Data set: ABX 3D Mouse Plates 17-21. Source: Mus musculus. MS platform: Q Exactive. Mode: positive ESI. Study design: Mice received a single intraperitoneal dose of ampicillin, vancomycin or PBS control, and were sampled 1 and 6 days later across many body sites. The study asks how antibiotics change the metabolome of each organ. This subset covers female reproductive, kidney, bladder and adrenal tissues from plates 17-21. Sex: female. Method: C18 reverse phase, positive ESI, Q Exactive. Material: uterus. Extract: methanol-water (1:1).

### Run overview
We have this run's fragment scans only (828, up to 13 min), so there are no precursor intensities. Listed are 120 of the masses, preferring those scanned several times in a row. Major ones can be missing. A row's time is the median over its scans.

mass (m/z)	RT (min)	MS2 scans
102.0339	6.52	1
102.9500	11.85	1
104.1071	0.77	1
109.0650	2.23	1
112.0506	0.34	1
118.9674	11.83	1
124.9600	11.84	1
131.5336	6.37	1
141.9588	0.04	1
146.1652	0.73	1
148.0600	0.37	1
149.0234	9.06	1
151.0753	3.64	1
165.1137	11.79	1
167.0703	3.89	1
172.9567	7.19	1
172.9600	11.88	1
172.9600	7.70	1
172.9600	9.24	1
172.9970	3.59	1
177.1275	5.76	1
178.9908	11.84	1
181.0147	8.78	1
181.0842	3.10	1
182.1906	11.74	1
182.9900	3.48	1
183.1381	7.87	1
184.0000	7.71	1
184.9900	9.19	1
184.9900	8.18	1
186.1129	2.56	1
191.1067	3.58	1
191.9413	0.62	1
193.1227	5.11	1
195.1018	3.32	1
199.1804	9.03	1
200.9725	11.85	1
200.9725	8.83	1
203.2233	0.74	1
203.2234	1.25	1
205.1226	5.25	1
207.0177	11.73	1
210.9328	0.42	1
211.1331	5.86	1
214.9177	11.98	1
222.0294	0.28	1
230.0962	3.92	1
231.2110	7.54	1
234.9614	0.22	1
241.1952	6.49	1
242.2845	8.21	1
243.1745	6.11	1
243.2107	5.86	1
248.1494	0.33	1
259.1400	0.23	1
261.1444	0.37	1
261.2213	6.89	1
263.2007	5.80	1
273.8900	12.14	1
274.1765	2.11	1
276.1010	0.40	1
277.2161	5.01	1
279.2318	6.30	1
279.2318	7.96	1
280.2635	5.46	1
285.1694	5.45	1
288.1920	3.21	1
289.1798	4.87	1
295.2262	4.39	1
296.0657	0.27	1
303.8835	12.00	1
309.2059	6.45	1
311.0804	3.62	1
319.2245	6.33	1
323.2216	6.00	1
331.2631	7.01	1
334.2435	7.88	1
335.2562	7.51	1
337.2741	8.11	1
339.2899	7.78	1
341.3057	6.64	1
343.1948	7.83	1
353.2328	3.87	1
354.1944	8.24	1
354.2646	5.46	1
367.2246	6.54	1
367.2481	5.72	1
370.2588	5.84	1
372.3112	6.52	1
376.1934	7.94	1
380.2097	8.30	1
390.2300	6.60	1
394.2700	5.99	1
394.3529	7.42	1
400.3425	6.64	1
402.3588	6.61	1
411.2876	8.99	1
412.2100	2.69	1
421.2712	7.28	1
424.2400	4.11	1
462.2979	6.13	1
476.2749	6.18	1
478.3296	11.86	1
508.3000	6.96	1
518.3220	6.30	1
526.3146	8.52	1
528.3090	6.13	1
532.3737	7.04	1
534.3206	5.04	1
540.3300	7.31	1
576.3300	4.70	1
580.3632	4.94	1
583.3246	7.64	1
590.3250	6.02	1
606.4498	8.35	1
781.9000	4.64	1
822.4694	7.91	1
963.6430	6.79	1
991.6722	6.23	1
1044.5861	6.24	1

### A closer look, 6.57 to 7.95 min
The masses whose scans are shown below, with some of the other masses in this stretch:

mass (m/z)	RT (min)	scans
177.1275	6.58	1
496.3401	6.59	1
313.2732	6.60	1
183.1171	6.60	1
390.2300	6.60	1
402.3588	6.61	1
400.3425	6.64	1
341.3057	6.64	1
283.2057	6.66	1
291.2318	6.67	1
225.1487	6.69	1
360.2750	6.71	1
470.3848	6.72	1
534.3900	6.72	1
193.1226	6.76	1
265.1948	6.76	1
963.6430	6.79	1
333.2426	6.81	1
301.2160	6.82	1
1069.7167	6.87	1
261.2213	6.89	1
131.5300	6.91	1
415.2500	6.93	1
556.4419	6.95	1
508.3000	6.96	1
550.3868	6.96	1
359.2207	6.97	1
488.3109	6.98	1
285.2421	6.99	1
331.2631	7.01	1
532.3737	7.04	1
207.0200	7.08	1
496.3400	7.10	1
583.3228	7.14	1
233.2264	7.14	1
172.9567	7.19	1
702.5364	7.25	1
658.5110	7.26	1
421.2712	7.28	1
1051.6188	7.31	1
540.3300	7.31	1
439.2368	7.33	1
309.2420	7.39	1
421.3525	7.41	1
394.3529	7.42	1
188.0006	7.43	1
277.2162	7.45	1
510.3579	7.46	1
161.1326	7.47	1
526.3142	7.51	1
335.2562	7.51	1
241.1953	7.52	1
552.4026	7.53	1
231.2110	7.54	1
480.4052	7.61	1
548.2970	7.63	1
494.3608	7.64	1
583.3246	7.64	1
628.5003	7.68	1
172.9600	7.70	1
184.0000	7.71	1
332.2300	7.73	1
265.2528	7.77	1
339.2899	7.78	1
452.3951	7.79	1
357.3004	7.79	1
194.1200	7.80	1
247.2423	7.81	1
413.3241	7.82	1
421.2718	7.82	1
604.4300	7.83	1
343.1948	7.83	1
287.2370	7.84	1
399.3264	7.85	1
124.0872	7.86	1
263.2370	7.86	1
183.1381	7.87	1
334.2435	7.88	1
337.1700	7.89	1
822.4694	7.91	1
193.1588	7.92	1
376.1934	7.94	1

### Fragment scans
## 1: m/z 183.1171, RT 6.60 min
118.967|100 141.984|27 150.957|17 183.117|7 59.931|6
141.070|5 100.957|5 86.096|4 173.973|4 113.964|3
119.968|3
Reads as calcium adduct ion (CaC8H19N2+).

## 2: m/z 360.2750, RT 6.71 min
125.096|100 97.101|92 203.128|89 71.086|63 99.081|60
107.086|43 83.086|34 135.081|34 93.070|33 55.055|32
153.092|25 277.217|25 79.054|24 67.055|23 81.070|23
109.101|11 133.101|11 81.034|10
Ion formula probably C19H38NO5+.
Annotated peaks: 55.055 C4H7+; 67.055 C5H7+; 71.086 C5H11+; 79.054 C6H7+; 81.034 C5H5O+; 81.070 C6H9+; 83.086 C6H11+; 93.070 C7H9+; 97.101 C7H13+; 99.081 C6H11O+; 107.086 C8H11+; 109.101 C8H13+; 125.096 C8H13O+; 133.101 C10H13+; 135.081 C9H11O+; 153.092 C9H13O2+; 203.128 C10H19O4+; 277.217 C18H29O2+

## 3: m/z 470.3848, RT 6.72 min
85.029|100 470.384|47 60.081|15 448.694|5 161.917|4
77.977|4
[M+H]+ of CAR 20:1;O, C27H51NO5 (rule-based lipid annotation). Only the carbons, unsaturation and extra oxygens of the chain are known.
Annotated peaks: 60.081 C3H10N+; 85.029 C4H5O2+; 470.384 precursor

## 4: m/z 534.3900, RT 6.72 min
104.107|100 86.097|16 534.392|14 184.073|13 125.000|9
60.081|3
Ion formula C28H57NO6P+; adduct and structure open. Likely class: Glycerophospholipids.
Annotated peaks: 86.097 C5H12N+; 104.107 C5H14NO+; 125.000 C2H6O4P+; 184.073 C5H15NO4P+; 534.392 precursor

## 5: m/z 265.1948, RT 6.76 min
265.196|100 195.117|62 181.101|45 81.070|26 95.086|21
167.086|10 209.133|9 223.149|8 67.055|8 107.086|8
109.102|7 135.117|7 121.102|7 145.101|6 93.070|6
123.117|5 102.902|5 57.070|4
Ion formula C20H25+; adduct and structure open.
Annotated peaks: 57.070 C4H9+; 67.055 C5H7+; 81.070 C6H9+; 93.070 C7H9+; 95.086 C7H11+; 107.086 C8H11+; 109.102 C8H13+; 121.102 C9H13+; 123.117 C9H15+; 135.117 C10H15+; 145.101 C11H13+; 167.086 C13H11+ loss of C7H14; 181.101 C14H13+ loss of C6H12; 195.117 C15H15+ loss of C5H10; 209.133 C16H17+ loss of C4H8; 223.149 C17H19+ loss of C3H6; 265.196 precursor

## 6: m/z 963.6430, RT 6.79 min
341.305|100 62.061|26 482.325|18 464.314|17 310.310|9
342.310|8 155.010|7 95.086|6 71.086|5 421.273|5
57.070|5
Ion formula C46H97N2O14P2+; adduct and structure open. Likely class: Glycerophospholipids.
Annotated peaks: 57.070 C4H9+; 62.061 C2H8NO+; 71.086 C5H11+; 95.086 C7H11+; 155.010 C3H8O5P+; 310.310 C20H40NO+; 341.305 C21H41O3+; 464.314 C23H47NO6P+; 482.325 C23H49NO7P+

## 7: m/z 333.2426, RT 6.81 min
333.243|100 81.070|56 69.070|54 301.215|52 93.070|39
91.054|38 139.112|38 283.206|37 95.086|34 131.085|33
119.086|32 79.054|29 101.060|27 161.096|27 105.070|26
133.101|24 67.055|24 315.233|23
Ion formula C21H33O3+; adduct and structure open.
Annotated peaks: 67.055 C5H7+; 69.070 C5H9+; 79.054 C6H7+; 81.070 C6H9+; 91.054 C7H7+; 93.070 C7H9+; 95.086 C7H11+; 101.060 C5H9O2+; 105.070 C8H9+; 119.086 C9H11+; 131.085 C10H11+; 133.101 C10H13+; 139.112 C9H15O+; 161.096 C11H13O+; 283.206 C20H27O+; 301.215 C20H29O2+ loss of CH4O; 315.233 C21H31O2+ loss of H2O; 333.243 precursor

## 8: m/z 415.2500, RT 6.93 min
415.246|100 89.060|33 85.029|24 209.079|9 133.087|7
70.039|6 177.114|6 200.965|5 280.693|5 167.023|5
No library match. No confident formula. Low-mass fragments fit 89.060 C4H9O2+, 85.029 C4H5O2+, 70.039 C2H4N3+.

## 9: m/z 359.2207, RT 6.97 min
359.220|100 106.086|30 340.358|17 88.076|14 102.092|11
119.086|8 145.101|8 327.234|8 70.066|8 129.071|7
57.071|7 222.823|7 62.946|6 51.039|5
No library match. No confident formula. Low-mass fragments fit 145.101 C11H13+, 119.086 C9H11+, 106.086 C4H12NO2+, 102.092 C5H12NO+, 88.076 C4H10NO+, 70.066 C4H8N+.

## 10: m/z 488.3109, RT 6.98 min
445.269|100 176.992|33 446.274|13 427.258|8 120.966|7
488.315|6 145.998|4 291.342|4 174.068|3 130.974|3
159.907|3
Likely the lipid LPE O-18:1 (C23H48NO6P, [M+Na]+).
Annotated peaks: 145.998 C2H6NNaO3P+; 176.992 C3H7NaO5P+; 427.258 C21H41NaO5P+ loss of C2H7NO; 445.269 C21H43NaO6P+ loss of C2H5N; 488.315 precursor

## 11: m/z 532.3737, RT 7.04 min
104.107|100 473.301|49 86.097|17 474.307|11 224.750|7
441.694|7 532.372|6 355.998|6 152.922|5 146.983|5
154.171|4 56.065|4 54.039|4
C26H56NO6P, seen as [M+Na]+: LPC O-18:0. Belongs to ether lysophosphatidylcholine.
Annotated peaks: 86.097 C5H12N+; 104.107 C5H14NO+; 146.983 C2H5NaO4P+; 473.301 C23H47NaO6P+ loss of C3H9N; 532.372 precursor

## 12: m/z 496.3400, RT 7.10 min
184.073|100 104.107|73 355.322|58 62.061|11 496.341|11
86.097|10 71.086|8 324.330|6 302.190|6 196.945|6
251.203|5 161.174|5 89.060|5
Ion formula C24H51NO7P+; adduct and structure open. Likely class: Glycerophospholipids.
Annotated peaks: 62.061 C2H8NO+; 71.086 C5H11+; 86.097 C5H12N+; 104.107 C5H14NO+; 184.073 C5H15NO4P+; 355.322 C22H43O3+; 496.341 precursor

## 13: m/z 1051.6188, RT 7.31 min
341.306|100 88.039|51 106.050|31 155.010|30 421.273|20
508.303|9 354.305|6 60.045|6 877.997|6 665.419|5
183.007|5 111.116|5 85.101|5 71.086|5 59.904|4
Ion formula C48H97N2O18P2+; adduct and structure open. Likely class: Glycerophospholipids.
Annotated peaks: 60.045 C2H6NO+; 71.086 C5H11+; 85.101 C6H13+; 88.039 C3H6NO2+; 106.050 C3H8NO3+; 111.116 C8H15+; 155.010 C3H8O5P+; 341.306 C21H41O3+; 508.303 C24H47NO8P+

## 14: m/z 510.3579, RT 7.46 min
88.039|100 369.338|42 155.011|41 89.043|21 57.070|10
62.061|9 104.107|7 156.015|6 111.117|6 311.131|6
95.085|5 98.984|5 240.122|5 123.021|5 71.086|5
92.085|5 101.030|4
LPE 20:0, C25H52NO7P, [M+H]+; lysophosphatidylethanolamine by its class-specific fragments.
Annotated peaks: 57.070 C4H9+; 62.061 C2H8NO+; 71.086 C5H11+; 88.039 C3H6NO2+; 95.085 C7H11+; 98.984 H4O4P+; 111.117 C8H15+; 123.021 C3H8O3P+; 155.011 C3H8O5P+; 369.338 C23H45O3+

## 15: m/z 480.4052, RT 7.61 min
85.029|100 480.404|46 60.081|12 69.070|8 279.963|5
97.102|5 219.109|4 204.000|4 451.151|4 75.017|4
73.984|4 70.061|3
Ion formula C29H54NO4+; adduct and structure open. Likely class: Fatty Acyls.
Annotated peaks: 60.081 C3H10N+; 69.070 C5H9+; 85.029 C4H5O2+; 97.102 C7H13+; 480.404 precursor

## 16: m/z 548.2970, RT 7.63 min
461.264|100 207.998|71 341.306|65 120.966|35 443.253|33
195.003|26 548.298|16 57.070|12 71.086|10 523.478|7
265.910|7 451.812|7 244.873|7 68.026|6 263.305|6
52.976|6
[M+Na]+ of LPS 18:0, C24H48NO9P.
Annotated peaks: 57.070 C4H9+; 71.086 C5H11+; 195.003 C3H9NaO6P+; 207.998 C3H8NNaO6P+; 341.306 C21H41O3+; 443.253 C21H41NaO6P+; 461.264 C21H43NaO7P+ loss of C3H5NO2; 548.298 precursor

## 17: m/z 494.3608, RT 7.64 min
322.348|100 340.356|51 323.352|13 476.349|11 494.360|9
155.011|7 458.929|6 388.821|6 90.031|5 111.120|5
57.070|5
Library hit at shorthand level: LPE O-20:1 | C25H52NO6P | [M+H]+. Compound class: ether lysophosphatidylethanolamine.
Annotated peaks: 155.011 C3H8O5P+; 322.348 C22H44N+; 340.356 C22H46NO+; 476.349 C25H51NO5P+ loss of H2O; 494.360 precursor

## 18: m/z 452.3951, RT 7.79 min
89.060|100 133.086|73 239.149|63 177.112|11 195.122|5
Likely CCCCCCCCCCCCCCOCCOCCOCCOCCOCCO or a close isomer (C24H50O6, [M+NH4]+). Likely class: Organooxygen compounds.
Annotated peaks: 195.122 C8H19O5+; 239.149 C10H23O6+

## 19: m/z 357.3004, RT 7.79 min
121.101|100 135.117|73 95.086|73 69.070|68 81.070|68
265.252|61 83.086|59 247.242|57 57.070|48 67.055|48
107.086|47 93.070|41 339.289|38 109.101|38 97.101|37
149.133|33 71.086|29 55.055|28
Tentatively the lipid MG 18:1 (C21H40O4, [M+H]+).
Annotated peaks: 55.055 C4H7+; 57.070 C4H9+; 67.055 C5H7+; 69.070 C5H9+; 71.086 C5H11+; 81.070 C6H9+; 83.086 C6H11+; 93.070 C7H9+; 95.086 C7H11+; 97.101 C7H13+; 107.086 C8H11+; 109.101 C8H13+; 121.101 C9H13+; 135.117 C10H15+; 149.133 C11H17+; 247.242 C18H31+; 265.252 C18H33O+ loss of C3H8O3; 339.289 C21H39O3+ loss of H2O

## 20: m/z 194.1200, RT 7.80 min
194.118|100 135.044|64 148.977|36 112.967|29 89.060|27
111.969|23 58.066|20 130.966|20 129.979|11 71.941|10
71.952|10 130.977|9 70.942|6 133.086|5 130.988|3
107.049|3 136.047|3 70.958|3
Ion C11H16NO2+, likely [M+H]+ of C11H15NO2; structure open.

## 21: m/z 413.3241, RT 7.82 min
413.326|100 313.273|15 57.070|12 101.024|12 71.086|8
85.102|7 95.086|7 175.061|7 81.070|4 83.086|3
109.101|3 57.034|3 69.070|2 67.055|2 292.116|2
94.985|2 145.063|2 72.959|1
Ion formula C22H46NaO5+; adduct and structure open. Likely class: Organooxygen compounds. This ion alone may not settle the call.
Annotated peaks: 57.034 C3H5O+; 57.070 C4H9+; 67.055 C5H7+; 69.070 C5H9+; 71.086 C5H11+; 81.070 C6H9+; 83.086 C6H11+; 85.102 C6H13+; 95.086 C7H11+; 101.024 C4H5O3+; 109.101 C8H13+; 413.326 precursor

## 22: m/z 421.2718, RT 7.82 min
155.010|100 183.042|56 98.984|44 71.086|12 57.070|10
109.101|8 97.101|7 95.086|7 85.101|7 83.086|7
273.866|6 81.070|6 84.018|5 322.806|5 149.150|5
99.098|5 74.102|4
Ion formula probably C21H42O6P+.
Annotated peaks: 57.070 C4H9+; 71.086 C5H11+; 81.070 C6H9+; 83.086 C6H11+; 85.101 C6H13+; 95.086 C7H11+; 97.101 C7H13+; 98.984 H4O4P+; 109.101 C8H13+; 155.010 C3H8O5P+; 183.042 C5H12O5P+

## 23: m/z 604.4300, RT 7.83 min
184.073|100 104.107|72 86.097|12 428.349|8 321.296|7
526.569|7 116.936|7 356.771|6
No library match. No confident formula. Low-mass fragments fit 104.107 C5H14NO+, 86.097 C5H12N+.

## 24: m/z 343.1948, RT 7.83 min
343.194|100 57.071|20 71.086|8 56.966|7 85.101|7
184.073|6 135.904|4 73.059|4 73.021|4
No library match. No confident formula. Low-mass fragments fit 85.101 C6H13+, 71.086 C5H11+.

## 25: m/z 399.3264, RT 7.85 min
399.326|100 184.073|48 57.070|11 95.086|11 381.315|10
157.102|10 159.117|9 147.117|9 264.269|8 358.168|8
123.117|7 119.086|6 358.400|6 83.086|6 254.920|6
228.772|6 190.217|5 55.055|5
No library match. No confident formula. Low-mass fragments fit 159.117 C12H15+, 147.117 C11H15+, 123.117 C9H15+, 119.086 C9H11+, 95.086 C7H11+, 83.086 C6H11+, 57.070 C4H9+, 55.055 C4H7+.

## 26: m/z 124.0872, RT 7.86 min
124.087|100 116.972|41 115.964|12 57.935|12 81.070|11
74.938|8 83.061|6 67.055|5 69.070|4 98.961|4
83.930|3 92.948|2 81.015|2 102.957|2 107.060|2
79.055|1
Likely inorganic or metal-containing ion.

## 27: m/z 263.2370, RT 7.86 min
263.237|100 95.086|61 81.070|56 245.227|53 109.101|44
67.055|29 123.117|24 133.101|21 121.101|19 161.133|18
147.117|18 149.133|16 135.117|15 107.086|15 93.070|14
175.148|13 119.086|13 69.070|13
Ion formula C18H31O+; adduct and structure open. Likely class: Fatty Acyls.
Annotated peaks: 67.055 C5H7+; 69.070 C5H9+; 81.070 C6H9+; 93.070 C7H9+; 95.086 C7H11+; 107.086 C8H11+; 109.101 C8H13+; 119.086 C9H11+; 121.101 C9H13+; 123.117 C9H15+; 133.101 C10H13+; 135.117 C10H15+; 147.117 C11H15+; 149.133 C11H17+; 161.133 C12H17+; 175.148 C13H19+ loss of C5H12O; 245.227 C18H29+ loss of H2O; 263.237 precursor

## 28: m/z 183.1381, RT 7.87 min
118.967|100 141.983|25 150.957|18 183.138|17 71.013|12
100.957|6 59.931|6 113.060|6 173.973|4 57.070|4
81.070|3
Ion formula probably C11H19O2+. Much of the strong signal is not assigned to this ion.

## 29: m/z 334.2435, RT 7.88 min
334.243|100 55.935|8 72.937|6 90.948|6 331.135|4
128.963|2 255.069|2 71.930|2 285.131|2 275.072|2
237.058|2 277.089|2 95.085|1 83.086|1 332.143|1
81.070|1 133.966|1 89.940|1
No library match. No confident formula. Low-mass fragments fit 95.085 C7H11+, 83.086 C6H11+, 81.070 C6H9+.

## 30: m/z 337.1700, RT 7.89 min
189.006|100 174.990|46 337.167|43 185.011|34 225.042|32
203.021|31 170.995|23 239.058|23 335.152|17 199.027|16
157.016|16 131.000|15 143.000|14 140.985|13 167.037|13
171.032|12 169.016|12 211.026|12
Reads as nickel adduct ion (NiC15H35O2S+).

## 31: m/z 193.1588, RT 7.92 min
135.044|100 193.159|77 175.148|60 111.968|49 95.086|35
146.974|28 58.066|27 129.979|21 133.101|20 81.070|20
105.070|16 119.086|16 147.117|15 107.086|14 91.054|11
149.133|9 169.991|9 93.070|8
Ion C13H21O+, likely [M+H]+ of C13H20O; structure open.

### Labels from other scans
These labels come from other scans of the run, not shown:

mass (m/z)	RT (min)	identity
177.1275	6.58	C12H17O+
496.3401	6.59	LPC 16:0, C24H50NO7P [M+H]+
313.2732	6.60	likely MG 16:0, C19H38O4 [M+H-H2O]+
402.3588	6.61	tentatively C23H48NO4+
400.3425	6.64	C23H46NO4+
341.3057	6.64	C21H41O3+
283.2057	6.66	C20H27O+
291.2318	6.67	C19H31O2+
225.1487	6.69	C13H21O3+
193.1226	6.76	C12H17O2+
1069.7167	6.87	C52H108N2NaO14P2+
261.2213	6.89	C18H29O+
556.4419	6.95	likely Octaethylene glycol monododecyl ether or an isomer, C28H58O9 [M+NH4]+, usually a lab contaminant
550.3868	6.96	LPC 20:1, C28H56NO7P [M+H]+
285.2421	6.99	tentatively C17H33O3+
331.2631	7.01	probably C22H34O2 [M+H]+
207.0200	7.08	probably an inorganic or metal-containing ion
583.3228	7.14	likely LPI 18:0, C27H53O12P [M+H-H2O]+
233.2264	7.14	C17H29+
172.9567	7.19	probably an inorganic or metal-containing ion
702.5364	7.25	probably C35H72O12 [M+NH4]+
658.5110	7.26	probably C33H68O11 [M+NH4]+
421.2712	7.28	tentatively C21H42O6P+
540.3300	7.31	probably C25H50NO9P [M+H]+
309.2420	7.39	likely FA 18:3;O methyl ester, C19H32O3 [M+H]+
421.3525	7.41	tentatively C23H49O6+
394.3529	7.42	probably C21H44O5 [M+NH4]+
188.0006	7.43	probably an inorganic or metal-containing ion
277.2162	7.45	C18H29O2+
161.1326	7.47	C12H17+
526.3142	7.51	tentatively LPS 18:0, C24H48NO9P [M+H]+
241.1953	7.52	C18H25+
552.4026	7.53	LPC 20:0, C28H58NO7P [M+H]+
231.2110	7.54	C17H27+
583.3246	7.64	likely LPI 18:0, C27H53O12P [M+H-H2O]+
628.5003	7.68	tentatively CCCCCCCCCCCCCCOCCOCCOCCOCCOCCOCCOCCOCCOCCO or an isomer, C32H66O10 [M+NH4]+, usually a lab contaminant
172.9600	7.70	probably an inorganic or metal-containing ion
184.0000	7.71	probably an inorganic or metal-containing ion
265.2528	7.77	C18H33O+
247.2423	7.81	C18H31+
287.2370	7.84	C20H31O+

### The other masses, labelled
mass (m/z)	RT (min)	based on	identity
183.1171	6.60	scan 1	probably a calcium adduct ion
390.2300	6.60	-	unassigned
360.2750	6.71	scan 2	tentatively C19H38NO5+
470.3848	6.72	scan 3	CAR 20:1;O, C27H51NO5 [M+H]+
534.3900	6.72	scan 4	C28H57NO6P+
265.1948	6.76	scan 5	C20H25+
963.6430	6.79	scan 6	C46H97N2O14P2+
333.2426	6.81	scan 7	C21H33O3+
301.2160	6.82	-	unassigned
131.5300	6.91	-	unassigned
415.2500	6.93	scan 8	unassigned
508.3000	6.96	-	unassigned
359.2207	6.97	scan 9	unassigned
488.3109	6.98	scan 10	likely LPE O-18:1, C23H48NO6P [M+Na]+
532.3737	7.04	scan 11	putatively LPC O-18:0, C26H56NO6P [M+Na]+
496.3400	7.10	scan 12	C24H51NO7P+
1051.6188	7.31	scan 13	C48H97N2O18P2+
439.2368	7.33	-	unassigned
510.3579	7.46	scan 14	LPE 20:0, C25H52NO7P [M+H]+
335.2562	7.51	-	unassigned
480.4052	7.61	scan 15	C29H54NO4+
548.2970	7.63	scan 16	LPS 18:0, C24H48NO9P [M+Na]+
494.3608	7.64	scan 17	putatively LPE O-20:1, C25H52NO6P [M+H]+
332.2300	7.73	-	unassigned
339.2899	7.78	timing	probably [M+H-H2O]+ of the molecule that gives 357.3004 (tentatively MG 18:1)
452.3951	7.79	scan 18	likely CCCCCCCCCCCCCCOCCOCCOCCOCCOCCO or an isomer, C24H50O6 [M+NH4]+, usually a lab contaminant
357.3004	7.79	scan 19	tentatively MG 18:1, C21H40O4 [M+H]+
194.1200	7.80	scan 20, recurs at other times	probably C11H15NO2 [M+H]+ (perhaps background, or a peak's tail)
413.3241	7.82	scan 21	probably C22H46NaO5+
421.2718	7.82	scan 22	tentatively C21H42O6P+
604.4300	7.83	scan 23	unassigned
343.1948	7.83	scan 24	unassigned
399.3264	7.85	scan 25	unassigned
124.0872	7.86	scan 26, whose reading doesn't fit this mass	unassigned
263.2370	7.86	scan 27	C18H31O+
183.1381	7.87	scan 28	tentatively C11H19O2+ (the spectrum may be mixed)
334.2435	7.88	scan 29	unassigned
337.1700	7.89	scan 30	probably a nickel adduct ion
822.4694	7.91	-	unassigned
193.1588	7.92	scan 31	probably C13H20O [M+H]+
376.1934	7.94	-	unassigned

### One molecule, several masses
- At 7.79 min, 2 masses probably come from one molecule, tentatively MG 18:1 (C21H40O4): 357.3004 [M+H]+ and 339.2899 [M+H-H2O]+.